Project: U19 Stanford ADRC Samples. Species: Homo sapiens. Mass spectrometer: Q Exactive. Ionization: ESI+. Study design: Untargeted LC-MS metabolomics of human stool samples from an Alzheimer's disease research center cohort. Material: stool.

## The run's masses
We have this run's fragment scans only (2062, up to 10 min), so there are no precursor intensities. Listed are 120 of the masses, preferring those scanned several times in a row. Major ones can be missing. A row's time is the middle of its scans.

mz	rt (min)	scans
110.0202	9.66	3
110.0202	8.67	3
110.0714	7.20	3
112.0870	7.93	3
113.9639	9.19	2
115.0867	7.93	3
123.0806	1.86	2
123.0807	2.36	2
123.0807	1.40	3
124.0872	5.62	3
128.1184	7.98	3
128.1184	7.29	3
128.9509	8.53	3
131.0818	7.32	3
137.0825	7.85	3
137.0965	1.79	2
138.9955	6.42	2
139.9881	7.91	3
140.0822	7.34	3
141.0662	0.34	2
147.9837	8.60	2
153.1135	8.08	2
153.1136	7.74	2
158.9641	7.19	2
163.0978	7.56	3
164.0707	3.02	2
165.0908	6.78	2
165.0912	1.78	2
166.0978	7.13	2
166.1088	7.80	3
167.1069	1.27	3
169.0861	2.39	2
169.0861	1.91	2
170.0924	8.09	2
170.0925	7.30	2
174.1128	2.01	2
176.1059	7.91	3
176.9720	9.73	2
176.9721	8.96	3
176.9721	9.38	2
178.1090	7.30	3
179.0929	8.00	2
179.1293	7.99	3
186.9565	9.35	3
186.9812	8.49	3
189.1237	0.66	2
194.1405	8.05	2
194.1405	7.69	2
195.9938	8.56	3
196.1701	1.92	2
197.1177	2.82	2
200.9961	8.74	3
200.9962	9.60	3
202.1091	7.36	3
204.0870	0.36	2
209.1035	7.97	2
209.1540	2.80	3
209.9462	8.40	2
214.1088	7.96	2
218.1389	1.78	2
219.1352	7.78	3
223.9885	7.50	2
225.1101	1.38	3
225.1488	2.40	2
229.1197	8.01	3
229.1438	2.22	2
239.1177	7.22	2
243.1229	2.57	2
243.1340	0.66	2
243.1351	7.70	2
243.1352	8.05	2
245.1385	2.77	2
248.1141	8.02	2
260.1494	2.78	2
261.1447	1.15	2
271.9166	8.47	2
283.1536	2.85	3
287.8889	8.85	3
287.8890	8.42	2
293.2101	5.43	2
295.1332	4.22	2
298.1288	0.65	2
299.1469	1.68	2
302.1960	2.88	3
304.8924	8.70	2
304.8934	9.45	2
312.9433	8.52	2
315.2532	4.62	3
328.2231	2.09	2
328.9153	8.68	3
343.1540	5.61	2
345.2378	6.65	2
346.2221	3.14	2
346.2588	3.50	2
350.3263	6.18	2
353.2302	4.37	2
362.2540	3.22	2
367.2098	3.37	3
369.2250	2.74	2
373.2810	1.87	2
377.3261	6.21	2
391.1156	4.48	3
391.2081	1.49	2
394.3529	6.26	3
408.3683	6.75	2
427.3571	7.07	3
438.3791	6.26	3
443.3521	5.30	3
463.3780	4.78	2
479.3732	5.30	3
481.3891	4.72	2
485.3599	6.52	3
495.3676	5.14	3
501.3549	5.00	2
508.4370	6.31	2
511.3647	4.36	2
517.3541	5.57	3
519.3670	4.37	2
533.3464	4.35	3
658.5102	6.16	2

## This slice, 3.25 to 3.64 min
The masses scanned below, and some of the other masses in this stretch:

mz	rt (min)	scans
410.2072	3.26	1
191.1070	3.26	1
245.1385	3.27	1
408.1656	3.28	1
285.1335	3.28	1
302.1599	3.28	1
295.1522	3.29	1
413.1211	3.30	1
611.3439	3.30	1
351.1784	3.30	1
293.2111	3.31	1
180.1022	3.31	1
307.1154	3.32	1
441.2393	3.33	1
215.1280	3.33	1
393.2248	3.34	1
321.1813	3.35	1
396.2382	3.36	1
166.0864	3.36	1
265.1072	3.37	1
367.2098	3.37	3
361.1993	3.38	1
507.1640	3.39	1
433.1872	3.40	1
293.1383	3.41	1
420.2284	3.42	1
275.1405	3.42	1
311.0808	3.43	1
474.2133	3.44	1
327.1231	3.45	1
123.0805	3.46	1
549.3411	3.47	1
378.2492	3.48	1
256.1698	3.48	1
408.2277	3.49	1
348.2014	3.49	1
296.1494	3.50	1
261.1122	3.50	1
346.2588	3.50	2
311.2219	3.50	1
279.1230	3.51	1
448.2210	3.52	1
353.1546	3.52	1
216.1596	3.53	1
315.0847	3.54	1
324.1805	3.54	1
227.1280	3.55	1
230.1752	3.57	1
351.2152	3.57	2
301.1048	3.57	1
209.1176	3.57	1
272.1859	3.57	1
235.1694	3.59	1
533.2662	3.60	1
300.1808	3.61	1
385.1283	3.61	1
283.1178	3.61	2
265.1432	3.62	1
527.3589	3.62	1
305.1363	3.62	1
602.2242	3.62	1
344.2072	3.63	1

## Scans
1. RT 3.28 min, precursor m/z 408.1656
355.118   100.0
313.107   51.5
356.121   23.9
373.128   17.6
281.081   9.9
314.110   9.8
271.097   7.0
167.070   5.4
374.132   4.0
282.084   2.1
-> Tentatively COc1cc(CCC(=O)O)cc(-c2cc(CCC(=O)O)cc(OC)c2O)c1O (C20H22O8, [M+NH4]+). Class: Phenylpropanoic acids.
Annotated peaks: 373.128 C20H21O7+ loss of H2O + NH3 | 355.118 C20H19O6+ loss of 2 H2O + NH3 | 313.107 C18H17O5+ | 281.081 C17H13O4+ | 271.097 C16H15O4+ | 167.070 C9H11O3+
Possible structures for C20H22O8 [M+NH4]+ (probability): COc1cc(CCC(=O)O)cc(-c2cc(CCC(=O)O)cc(OC)c2O)c1O: 0.64 | none of these: 0.36

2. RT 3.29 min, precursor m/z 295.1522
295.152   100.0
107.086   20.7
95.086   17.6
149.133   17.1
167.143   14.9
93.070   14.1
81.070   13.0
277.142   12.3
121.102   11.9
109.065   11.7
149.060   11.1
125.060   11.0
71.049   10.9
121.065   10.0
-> Ion formula probably C14H24NaO5+.
Annotated peaks: 295.152 C14H24NaO5+ precursor | 277.142 C14H22NaO4+ loss of H2O | 167.143 C11H19O+ | 149.133 C11H17+ | 149.060 C9H9O2+ | 125.060 C7H9O2+ | 121.102 C9H13+ | 121.065 C8H9O+ | 109.065 C7H9O+ | 107.086 C8H11+ | 95.086 C7H11+ | 93.070 C7H9+ | 81.070 C6H9+ | 71.049 C4H7O+

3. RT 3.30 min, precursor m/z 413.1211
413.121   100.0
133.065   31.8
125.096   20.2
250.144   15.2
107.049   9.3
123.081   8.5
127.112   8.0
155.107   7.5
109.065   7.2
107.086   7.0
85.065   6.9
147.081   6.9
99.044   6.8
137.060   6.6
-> Elutes with scan 1, and the two masses fit one molecule, C20H22O8, as [M+NH4]+ there and [M+Na]+ here. The ion is then C20H22NaO8+.
Annotated peaks: 413.121 C20H22NaO8+ precursor | 155.107 C9H15O2+ | 147.081 C10H11O+ | 137.060 C8H9O2+ | 133.065 C9H9O+ | 127.112 C8H15O+ | 125.096 C8H13O+ | 123.081 C8H11O+ | 109.065 C7H9O+ | 107.086 C8H11+ | 107.049 C7H7O+ | 99.044 C5H7O2+ | 85.065 C5H9O+

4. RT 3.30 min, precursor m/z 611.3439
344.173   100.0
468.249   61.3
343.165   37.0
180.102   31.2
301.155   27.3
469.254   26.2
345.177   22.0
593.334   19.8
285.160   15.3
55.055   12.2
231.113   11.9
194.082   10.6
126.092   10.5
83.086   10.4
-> Ion C33H47N4O7+, likely [M+H]+ of C33H46N4O7; structure open.
Annotated peaks: 593.334 C33H45N4O6+ loss of H2O | 468.249 C26H34N3O5+ | 344.173 C19H24N2O4+• | 343.165 C19H23N2O4+ | 301.155 C17H21N2O3+ | 285.160 C17H21N2O2+ | 231.113 C13H15N2O2+ | 194.082 C10H12NO3+ | 180.102 C10H14NO2+ | 126.092 C7H12NO+ | 83.086 C6H11+ | 55.055 C4H7+

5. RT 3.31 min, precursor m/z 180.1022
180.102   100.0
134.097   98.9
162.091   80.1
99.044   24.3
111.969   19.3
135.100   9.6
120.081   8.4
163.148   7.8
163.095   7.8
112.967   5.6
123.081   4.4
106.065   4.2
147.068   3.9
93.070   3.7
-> Ion formula C10H14NO2+; adduct and structure open. May be an in-source fragment.
Annotated peaks: 180.102 C10H14NO2+ precursor | 162.091 C10H12NO+ loss of H2O | 134.097 C9H12N+ loss of CH2O2 | 123.081 C8H11O+ loss of C2H3NO | 120.081 C8H10N+ loss of C2H4O2 | 106.065 C7H8N+ loss of C3H6O2 | 99.044 C5H7O2+ loss of C5H7N

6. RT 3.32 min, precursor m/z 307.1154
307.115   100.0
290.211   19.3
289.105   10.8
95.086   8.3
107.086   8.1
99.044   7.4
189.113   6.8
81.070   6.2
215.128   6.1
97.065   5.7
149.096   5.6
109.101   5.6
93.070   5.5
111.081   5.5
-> Ion formula probably C14H20NaO6+.
Annotated peaks: 307.115 C14H20NaO6+ precursor | 289.105 C14H18NaO5+ loss of H2O | 215.128 C11H19O4+ loss of C3HNaO2 | 189.113 C9H17O4+ | 149.096 C10H13O+ | 111.081 C7H11O+ | 109.101 C8H13+ | 107.086 C8H11+ | 99.044 C5H7O2+ | 97.065 C6H9O+ | 95.086 C7H11+ | 93.070 C7H9+ | 81.070 C6H9+

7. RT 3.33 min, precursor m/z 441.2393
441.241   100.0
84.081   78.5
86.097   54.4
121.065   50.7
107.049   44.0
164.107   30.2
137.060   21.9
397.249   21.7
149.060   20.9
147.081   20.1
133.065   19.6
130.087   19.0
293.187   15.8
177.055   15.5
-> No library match. Ranked ion formulas (unconfirmed): C25H33N2O5+ 0.70. Top candidate: [M+H]+ of C25H32N2O5. Under C25H33N2O5+: assigned product ions: 397.249 C24H33N2O3+, 293.187 C16H25N2O3+, 177.055 C10H9O3+, 164.107 C10H14NO+, 149.060 C9H9O2+, 147.081 C10H11O+, 137.060 C8H9O2+, 133.065 C9H9O+, 130.087 C6H12NO2+, 121.065 C8H9O+, 107.049 C7H7O+, 86.097 C5H12N+, 84.081 C5H10N+. Losses from the precursor: CO2 to 397.249.

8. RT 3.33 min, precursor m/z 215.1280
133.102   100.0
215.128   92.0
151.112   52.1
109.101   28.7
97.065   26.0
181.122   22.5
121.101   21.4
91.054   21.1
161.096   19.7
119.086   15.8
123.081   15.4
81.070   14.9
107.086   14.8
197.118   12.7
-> Ion formula C11H19O4+; adduct and structure open.
Annotated peaks: 215.128 C11H19O4+ precursor | 197.118 C11H17O3+ loss of H2O | 161.096 C11H13O+ loss of 3 H2O | 151.112 C10H15O+ loss of CH2O2 + H2O | 133.102 C10H13+ | 123.081 C8H11O+ loss of C3H8O3 | 121.101 C9H13+ loss of C2H6O4 | 119.086 C9H11+ | 109.101 C8H13+ | 107.086 C8H11+ | 97.065 C6H9O+ | 91.054 C7H7+ | 81.070 C6H9+

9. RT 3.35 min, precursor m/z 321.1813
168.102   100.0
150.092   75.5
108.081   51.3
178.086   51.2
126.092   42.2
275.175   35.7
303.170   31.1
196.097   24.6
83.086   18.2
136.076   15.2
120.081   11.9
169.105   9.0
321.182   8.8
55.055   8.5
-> Ion C17H25N2O4+, likely [M+H]+ of C17H24N2O4; structure open.
Annotated peaks: 321.182 C17H25N2O4+ precursor | 303.170 C17H23N2O3+ loss of H2O | 275.175 C16H23N2O2+ loss of CH2O2 | 196.097 C10H14NO3+ | 178.086 C10H12NO2+ | 168.102 C9H14NO2+ | 150.092 C9H12NO+ | 136.076 C8H10NO+ | 126.092 C7H12NO+ | 120.081 C8H10N+ | 108.081 C7H10N+ | 83.086 C6H11+ | 55.055 C4H7+

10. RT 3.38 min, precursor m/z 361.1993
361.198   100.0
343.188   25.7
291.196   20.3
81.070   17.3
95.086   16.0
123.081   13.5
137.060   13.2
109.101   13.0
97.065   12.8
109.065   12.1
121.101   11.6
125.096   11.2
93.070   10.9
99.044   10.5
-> Ion formula probably C19H30NaO5+. This ion alone may not settle the call.
Annotated peaks: 361.198 C19H30NaO5+ precursor | 343.188 C19H28NaO4+ loss of H2O | 291.196 C18H27O3+ loss of CH3NaO2 | 137.060 C8H9O2+ | 125.096 C8H13O+ | 123.081 C8H11O+ | 121.101 C9H13+ | 109.101 C8H13+ | 109.065 C7H9O+ | 99.044 C5H7O2+ | 97.065 C6H9O+ | 95.086 C7H11+ | 93.070 C7H9+ | 81.070 C6H9+

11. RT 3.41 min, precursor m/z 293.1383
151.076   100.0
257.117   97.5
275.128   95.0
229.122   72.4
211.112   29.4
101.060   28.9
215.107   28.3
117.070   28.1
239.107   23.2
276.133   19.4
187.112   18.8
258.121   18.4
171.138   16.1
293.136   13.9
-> Ion C16H21O5+, likely [M+H]+ of C16H20O5; structure open.
Annotated peaks: 293.136 C16H21O5+ precursor | 275.128 C16H19O4+ loss of H2O | 257.117 C16H17O3+ loss of 2 H2O | 239.107 C16H15O2+ loss of 3 H2O | 229.122 C15H17O2+ loss of CH2O2 + H2O | 215.107 C14H15O2+ loss of C2H6O3 | 211.112 C15H15O+ | 187.112 C13H15O+ | 151.076 C9H11O2+ | 117.070 C9H9+ | 101.060 C5H9O2+

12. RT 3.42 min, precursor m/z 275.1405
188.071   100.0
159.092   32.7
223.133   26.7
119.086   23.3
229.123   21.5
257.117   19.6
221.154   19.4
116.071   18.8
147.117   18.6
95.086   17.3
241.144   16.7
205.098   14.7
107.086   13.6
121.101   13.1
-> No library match. No formula scored well. Low-mass fragments fit 159.092 C10H11N2+, 147.117 C11H15+, 121.101 C9H13+, 119.086 C9H11+, 116.071 C5H10NO2+, 107.086 C8H11+, 95.086 C7H11+.

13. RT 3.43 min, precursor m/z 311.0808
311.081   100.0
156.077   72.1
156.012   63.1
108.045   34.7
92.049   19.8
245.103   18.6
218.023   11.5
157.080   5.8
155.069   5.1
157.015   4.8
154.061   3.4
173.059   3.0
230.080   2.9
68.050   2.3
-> C12H14N4O4S, seen as [M+H]+. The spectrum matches Sulfadimethoxine, COc1cc(NS(=O)(=O)c2ccc(N)cc2)nc(OC)n1 (MSI level 2). The isomer Sulfadoxine (COc1ncnc(NS(=O)(=O)c2ccc(N)cc2)c1OC) fits about as well.
Annotated peaks: 311.081 C12H15N4O4S+ precursor | 245.103 C12H13N4O2+ loss of H2O2S | 218.023 C6H8N3O4S+ loss of C6H7N | 156.077 C6H10N3O2+ | 156.012 C6H6NO2S+ | 154.061 C6H8N3O2+ | 108.045 C6H6NO+ | 92.049 C6H6N+

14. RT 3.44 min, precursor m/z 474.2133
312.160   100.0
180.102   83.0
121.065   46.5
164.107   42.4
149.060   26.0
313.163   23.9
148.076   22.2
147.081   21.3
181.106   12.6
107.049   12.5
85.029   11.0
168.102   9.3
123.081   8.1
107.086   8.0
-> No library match. No formula scored well. Losses from the precursor: C6H10O5 to 312.160. Low-mass fragments fit 168.102 C9H14NO2+, 164.107 C10H14NO+, 123.081 C8H11O+, 121.065 C8H9O+, 107.086 C8H11+, 107.049 C7H7O+, 85.029 C4H5O2+.

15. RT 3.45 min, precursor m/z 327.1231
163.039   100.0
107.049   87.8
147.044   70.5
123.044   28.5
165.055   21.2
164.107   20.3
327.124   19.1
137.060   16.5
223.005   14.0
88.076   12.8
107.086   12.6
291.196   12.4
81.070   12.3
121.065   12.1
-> Ion C19H19O5+, likely [M+H]+ of C19H18O5; structure open.
Annotated peaks: 327.124 C19H19O5+ precursor | 165.055 C9H9O3+ | 163.039 C9H7O3+ | 147.044 C9H7O2+ | 137.060 C8H9O2+ | 123.044 C7H7O2+ | 121.065 C8H9O+ | 107.086 C8H11+ | 107.049 C7H7O+ | 81.070 C6H9+
Possible structures for C19H18O5 [M+H]+ (probability): Geiparvarin, CC(=CCOc1ccc2ccc(=O)oc2c1)C1=CC(=O)C(C)(C)O1: 0.14 | 7-[3-(4-methoxyphenoxy)propoxy]chromen-2-one, COc1ccc(OCCCOc2ccc3ccc(=O)oc3c2)cc1: 0.04 | CC(=CCOc1ccc2ccc(=O)oc2c1)CC1C=C(C)C(=O)O1: 0.03 | none of these: 0.79

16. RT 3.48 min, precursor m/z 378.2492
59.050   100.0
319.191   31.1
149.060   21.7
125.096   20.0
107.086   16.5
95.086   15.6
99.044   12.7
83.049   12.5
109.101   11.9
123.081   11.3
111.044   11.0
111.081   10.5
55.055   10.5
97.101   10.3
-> Ion C18H36NO7+, likely [M+NH4]+ of C18H32O7; structure open.
Annotated peaks: 149.060 C9H9O2+ | 125.096 C8H13O+ | 123.081 C8H11O+ | 111.081 C7H11O+ | 111.044 C6H7O2+ | 109.101 C8H13+ | 107.086 C8H11+ | 99.044 C5H7O2+ | 97.101 C7H13+ | 95.086 C7H11+ | 83.049 C5H7O+ | 59.050 C3H7O+ | 55.055 C4H7+

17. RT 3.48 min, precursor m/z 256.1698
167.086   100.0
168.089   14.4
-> Ion formula C17H22NO+; adduct and structure open. Class: Benzene and substituted derivatives.
Annotated peaks: 167.086 C13H11+ loss of C4H11NO

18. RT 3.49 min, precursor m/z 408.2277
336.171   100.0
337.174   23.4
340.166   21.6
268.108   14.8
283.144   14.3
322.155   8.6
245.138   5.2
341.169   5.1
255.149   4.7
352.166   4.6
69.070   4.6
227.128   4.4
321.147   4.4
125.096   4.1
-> Ion C24H30N3O3+, likely [M+H]+ of C24H29N3O3; structure open.
Annotated peaks: 352.166 C20H22N3O3+ loss of C4H8 | 340.166 C19H22N3O3+ loss of C5H8 | 336.171 C20H22N3O2+ loss of C4H8O | 322.155 C19H20N3O2+ loss of C5H10O | 283.144 C17H19N2O2+ | 268.108 C15H14N3O2+ | 255.149 C16H19N2O+ | 125.096 C8H13O+ | 69.070 C5H9+
Possible structures for C24H29N3O3 [M+H]+ (probability): Variecolorin M, C=CC(C)(C)c1[nH]c2c(CC=C(C)CO)cccc2c1C=C1NC(=O)C(C)NC1=O: 0.09 | C=CC(C)(C)c1[nH]c2ccc(CC3OC3(C)C)cc2c1C=C1NC(=O)C(C)NC1=O: 0.04 | variecolorin C, C=CC(C)(C)c1[nH]c2ccc(CC(O)C(=C)C)cc2c1C=C1NC(=O)C(C)NC1=O: 0.04 | none of these: 0.83

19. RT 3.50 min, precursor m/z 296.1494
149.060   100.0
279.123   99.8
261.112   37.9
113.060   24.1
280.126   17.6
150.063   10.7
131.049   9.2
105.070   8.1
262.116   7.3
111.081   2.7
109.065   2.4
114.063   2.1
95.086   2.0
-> Ion C15H22NO5+, likely [M+NH4]+ of C15H18O5; structure open.
Annotated peaks: 279.123 C15H19O5+ loss of NH3 | 261.112 C15H17O4+ loss of H2O + NH3 | 149.060 C9H9O2+ | 131.049 C9H7O+ | 113.060 C6H9O2+ | 105.070 C8H9+
Possible structures for C15H18O5 [M+NH4]+ (probability): CC(CC(=O)CC(C)c1ccc(C(=O)O)cc1)C(=O)O (in silico): 0.12 | none of these: 0.88

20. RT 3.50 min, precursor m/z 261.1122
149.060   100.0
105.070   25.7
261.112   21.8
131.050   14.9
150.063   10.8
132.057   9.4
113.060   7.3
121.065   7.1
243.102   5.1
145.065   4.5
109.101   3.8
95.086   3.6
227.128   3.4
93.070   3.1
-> Comes out with scan 19, and the two masses fit one molecule, C15H18O5, as [M+NH4]+ there and [M+H-H2O]+ here. That would make the ion C15H17O4+.
Annotated peaks: 261.112 C15H17O4+ precursor | 243.102 C15H15O3+ loss of H2O | 149.060 C9H9O2+ | 145.065 C10H9O+ | 131.050 C9H7O+ | 121.065 C8H9O+ | 113.060 C6H9O2+ | 105.070 C8H9+

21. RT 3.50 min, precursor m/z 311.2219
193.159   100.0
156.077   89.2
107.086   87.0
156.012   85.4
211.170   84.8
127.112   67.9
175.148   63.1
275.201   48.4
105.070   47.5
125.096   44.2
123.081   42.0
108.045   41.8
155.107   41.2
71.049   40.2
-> Ion formula C18H31O4+; adduct and structure open.
Annotated peaks: 275.201 C18H27O2+ loss of 2 H2O | 211.170 C13H23O2+ | 193.159 C13H21O+ | 175.148 C13H19+ | 155.107 C9H15O2+ | 127.112 C8H15O+ | 125.096 C8H13O+ | 123.081 C8H11O+ | 107.086 C8H11+ | 105.070 C8H9+ | 71.049 C4H7O+

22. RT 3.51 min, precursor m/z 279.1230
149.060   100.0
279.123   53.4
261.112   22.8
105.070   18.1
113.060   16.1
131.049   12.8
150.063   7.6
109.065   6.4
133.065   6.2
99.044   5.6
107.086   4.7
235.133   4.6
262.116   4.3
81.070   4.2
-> Appears at about the same time as scan 19, and the two masses fit one molecule, C15H18O5, as [M+NH4]+ there and [M+H]+ here. So this ion is probably C15H19O5+.
Annotated peaks: 279.123 C15H19O5+ precursor | 261.112 C15H17O4+ loss of H2O | 235.133 C14H19O3+ loss of CO2 | 149.060 C9H9O2+ | 133.065 C9H9O+ | 131.049 C9H7O+ | 113.060 C6H9O2+ | 109.065 C7H9O+ | 107.086 C8H11+ | 105.070 C8H9+ | 99.044 C5H7O2+ | 81.070 C6H9+

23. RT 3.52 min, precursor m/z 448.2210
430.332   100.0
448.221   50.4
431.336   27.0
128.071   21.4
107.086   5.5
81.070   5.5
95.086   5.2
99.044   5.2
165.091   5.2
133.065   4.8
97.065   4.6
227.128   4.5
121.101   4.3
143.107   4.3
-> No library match. No formula scored well. Low-mass fragments fit 128.071 C6H10NO2+, 107.086 C8H11+, 99.044 C5H7O2+, 95.086 C7H11+, 81.070 C6H9+.

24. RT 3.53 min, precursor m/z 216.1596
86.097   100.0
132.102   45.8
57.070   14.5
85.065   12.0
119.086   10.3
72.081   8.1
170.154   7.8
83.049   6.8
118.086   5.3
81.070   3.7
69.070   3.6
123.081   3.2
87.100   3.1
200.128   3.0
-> Ion C11H22NO3+, likely [M+H]+ of C11H21NO3; structure open. Class: Carboxylic acids and derivatives.
Annotated peaks: 170.154 C10H20NO+ loss of CH2O2 | 132.102 C6H14NO2+ loss of C5H8O | 119.086 C9H11+ | 118.086 C5H12NO2+ loss of C6H10O | 86.097 C5H12N+ | 85.065 C5H9O+ | 83.049 C5H7O+ | 72.081 C4H10N+ | 57.070 C4H9+

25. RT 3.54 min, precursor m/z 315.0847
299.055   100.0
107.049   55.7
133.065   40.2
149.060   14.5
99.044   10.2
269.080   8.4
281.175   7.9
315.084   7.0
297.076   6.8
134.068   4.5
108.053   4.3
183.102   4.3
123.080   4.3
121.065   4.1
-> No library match. Ranked ion formulas (unconfirmed): C11H16N4O5P+ 0.08. Low-mass fragments fit 107.049 C7H7O+, 99.044 C5H7O2+.

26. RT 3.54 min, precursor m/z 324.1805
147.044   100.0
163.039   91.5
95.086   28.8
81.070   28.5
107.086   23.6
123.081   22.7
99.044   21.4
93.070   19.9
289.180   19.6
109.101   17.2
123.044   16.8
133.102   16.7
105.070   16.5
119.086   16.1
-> Ion formula probably C17H26NO5+.
Annotated peaks: 163.039 C9H7O3+ | 147.044 C9H7O2+ | 133.102 C10H13+ | 123.081 C8H11O+ | 123.044 C7H7O2+ | 119.086 C9H11+ | 109.101 C8H13+ | 107.086 C8H11+ | 105.070 C8H9+ | 99.044 C5H7O2+ | 95.086 C7H11+ | 93.070 C7H9+ | 81.070 C6H9+
Possible structures for C17H22O5 [M+NH4]+ (probability): CC=C(COC(C)=O)C(=O)OC1C=C(C=O)C(C)(C)C=C1C: 0.10 | Phyllostictone C, C=C(CO)C1CCC2(C)OC3=C(CC12)C(=O)C1CC3(O)CO1: 0.03 | none of these: 0.87

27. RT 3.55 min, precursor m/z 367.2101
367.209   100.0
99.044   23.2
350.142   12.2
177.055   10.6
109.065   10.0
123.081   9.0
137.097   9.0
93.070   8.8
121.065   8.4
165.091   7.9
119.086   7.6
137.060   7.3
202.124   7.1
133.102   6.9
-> Ion formula probably C18H32NaO6+. This scan alone may not settle the call.
Annotated peaks: 367.209 C18H32NaO6+ precursor | 177.055 C10H9O3+ | 165.091 C10H13O2+ | 137.097 C9H13O+ | 137.060 C8H9O2+ | 133.102 C10H13+ | 123.081 C8H11O+ | 121.065 C8H9O+ | 119.086 C9H11+ | 109.065 C7H9O+ | 99.044 C5H7O2+ | 93.070 C7H9+

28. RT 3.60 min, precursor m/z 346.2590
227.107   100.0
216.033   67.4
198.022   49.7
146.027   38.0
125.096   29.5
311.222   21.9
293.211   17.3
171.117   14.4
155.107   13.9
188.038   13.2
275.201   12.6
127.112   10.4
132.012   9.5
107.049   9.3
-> Ion formula C18H36NO5+; adduct and structure open. This scan alone may not settle the call. Some main peaks are unassigned, so the spectrum may be mixed.

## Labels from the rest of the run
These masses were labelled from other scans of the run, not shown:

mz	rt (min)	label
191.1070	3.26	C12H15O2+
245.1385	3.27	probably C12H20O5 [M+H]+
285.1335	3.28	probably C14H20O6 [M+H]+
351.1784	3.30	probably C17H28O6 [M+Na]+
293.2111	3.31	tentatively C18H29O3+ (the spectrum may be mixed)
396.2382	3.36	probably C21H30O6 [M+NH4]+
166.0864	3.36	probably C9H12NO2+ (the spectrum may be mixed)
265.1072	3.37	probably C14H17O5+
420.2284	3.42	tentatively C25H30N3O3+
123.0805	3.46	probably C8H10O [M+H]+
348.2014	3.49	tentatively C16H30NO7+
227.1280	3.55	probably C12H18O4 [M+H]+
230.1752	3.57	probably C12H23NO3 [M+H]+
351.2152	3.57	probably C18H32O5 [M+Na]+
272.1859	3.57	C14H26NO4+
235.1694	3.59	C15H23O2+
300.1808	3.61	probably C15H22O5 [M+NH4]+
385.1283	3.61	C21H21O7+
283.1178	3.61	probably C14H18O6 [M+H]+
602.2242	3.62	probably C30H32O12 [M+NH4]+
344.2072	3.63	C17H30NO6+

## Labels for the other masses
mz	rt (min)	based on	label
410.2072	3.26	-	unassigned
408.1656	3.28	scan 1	tentatively COc1cc(CCC(=O)O)cc(-c2cc(CCC(=O)O)cc(OC)c2O)c1O, C20H22O8 [M+NH4]+
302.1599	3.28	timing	probably [M+NH4]+ of the molecule that gives 285.1335 (C14H20O6)
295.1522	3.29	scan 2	tentatively C14H24NaO5+
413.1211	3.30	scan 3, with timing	probably [M+Na]+ of the molecule that gives 408.1656 (C20H22O8)
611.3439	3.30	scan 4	probably C33H46N4O7 [M+H]+
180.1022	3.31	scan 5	C10H14NO2+
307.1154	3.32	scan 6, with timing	probably [M+Na]+ of the molecule that gives 285.1335 (C14H20O6)
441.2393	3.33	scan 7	unassigned
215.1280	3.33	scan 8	C11H19O4+
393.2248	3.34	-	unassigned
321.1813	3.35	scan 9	probably C17H24N2O4 [M+H]+
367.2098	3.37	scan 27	tentatively C18H32NaO6+
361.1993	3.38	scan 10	tentatively C19H30NaO5+
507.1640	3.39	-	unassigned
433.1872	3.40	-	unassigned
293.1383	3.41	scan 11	probably C16H20O5 [M+H]+
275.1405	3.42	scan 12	unassigned
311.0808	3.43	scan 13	putatively Sulfadimethoxine or an isomer, C12H14N4O4S [M+H]+, often an added standard
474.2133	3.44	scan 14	unassigned
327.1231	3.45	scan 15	probably C19H18O5 [M+H]+
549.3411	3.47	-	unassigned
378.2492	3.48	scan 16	probably C18H32O7 [M+NH4]+
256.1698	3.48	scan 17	C17H22NO+
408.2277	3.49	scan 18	probably C24H29N3O3 [M+H]+
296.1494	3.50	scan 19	probably C15H18O5 [M+NH4]+
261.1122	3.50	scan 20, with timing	probably [M+H-H2O]+ of the molecule that gives 296.1494 (C15H18O5)
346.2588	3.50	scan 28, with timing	probably [M+NH4]+ of the molecule that gives 351.2152 (C18H32O5)
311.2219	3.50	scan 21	C18H31O4+
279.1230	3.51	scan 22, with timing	probably [M+H]+ of the molecule that gives 296.1494 (C15H18O5)
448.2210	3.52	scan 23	unassigned
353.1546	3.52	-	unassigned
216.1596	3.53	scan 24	probably C11H21NO3 [M+H]+
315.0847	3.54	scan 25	unassigned
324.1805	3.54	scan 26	tentatively C17H26NO5+
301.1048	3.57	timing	probably [M+Na]+ of the molecule that gives 296.1494 (C15H18O5)
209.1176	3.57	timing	probably [M+H-H2O]+ of the molecule that gives 227.1280 (C12H18O4)
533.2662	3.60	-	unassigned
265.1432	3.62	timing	probably [M+H-H2O]+ of the molecule that gives 300.1808 (C15H22O5)
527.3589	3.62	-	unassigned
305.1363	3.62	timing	probably [M+Na]+ of the molecule that gives 300.1808 (C15H22O5)

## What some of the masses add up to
- At 3.28 min, 2 masses probably come from one molecule, tentatively COc1cc(CCC(=O)O)cc(-c2cc(CCC(=O)O)cc(OC)c2O)c1O (C20H22O8): 408.1656 [M+NH4]+ and 413.1211 [M+Na]+.
- At 3.28 min, 3 masses probably come from one molecule, C14H20O6: 285.1335 [M+H]+, 307.1154 [M+Na]+ and 302.1599 [M+NH4]+.
- At 3.50 min, 4 masses probably come from one molecule, C15H18O5: 296.1494 [M+NH4]+, 279.1230 [M+H]+, 301.1048 [M+Na]+ and 261.1122 [M+H-H2O]+.
- At 3.55 min, 2 masses probably come from one molecule, C12H18O4: 227.1280 [M+H]+ and 209.1176 [M+H-H2O]+.
- At 3.57 min, 2 masses probably come from one molecule, C18H32O5: 351.2152 [M+Na]+ and 346.2588 [M+NH4]+.
- At 3.61 min, 3 masses probably come from one molecule, C15H22O5: 300.1808 [M+NH4]+, 305.1363 [M+Na]+ and 265.1432 [M+H-H2O]+.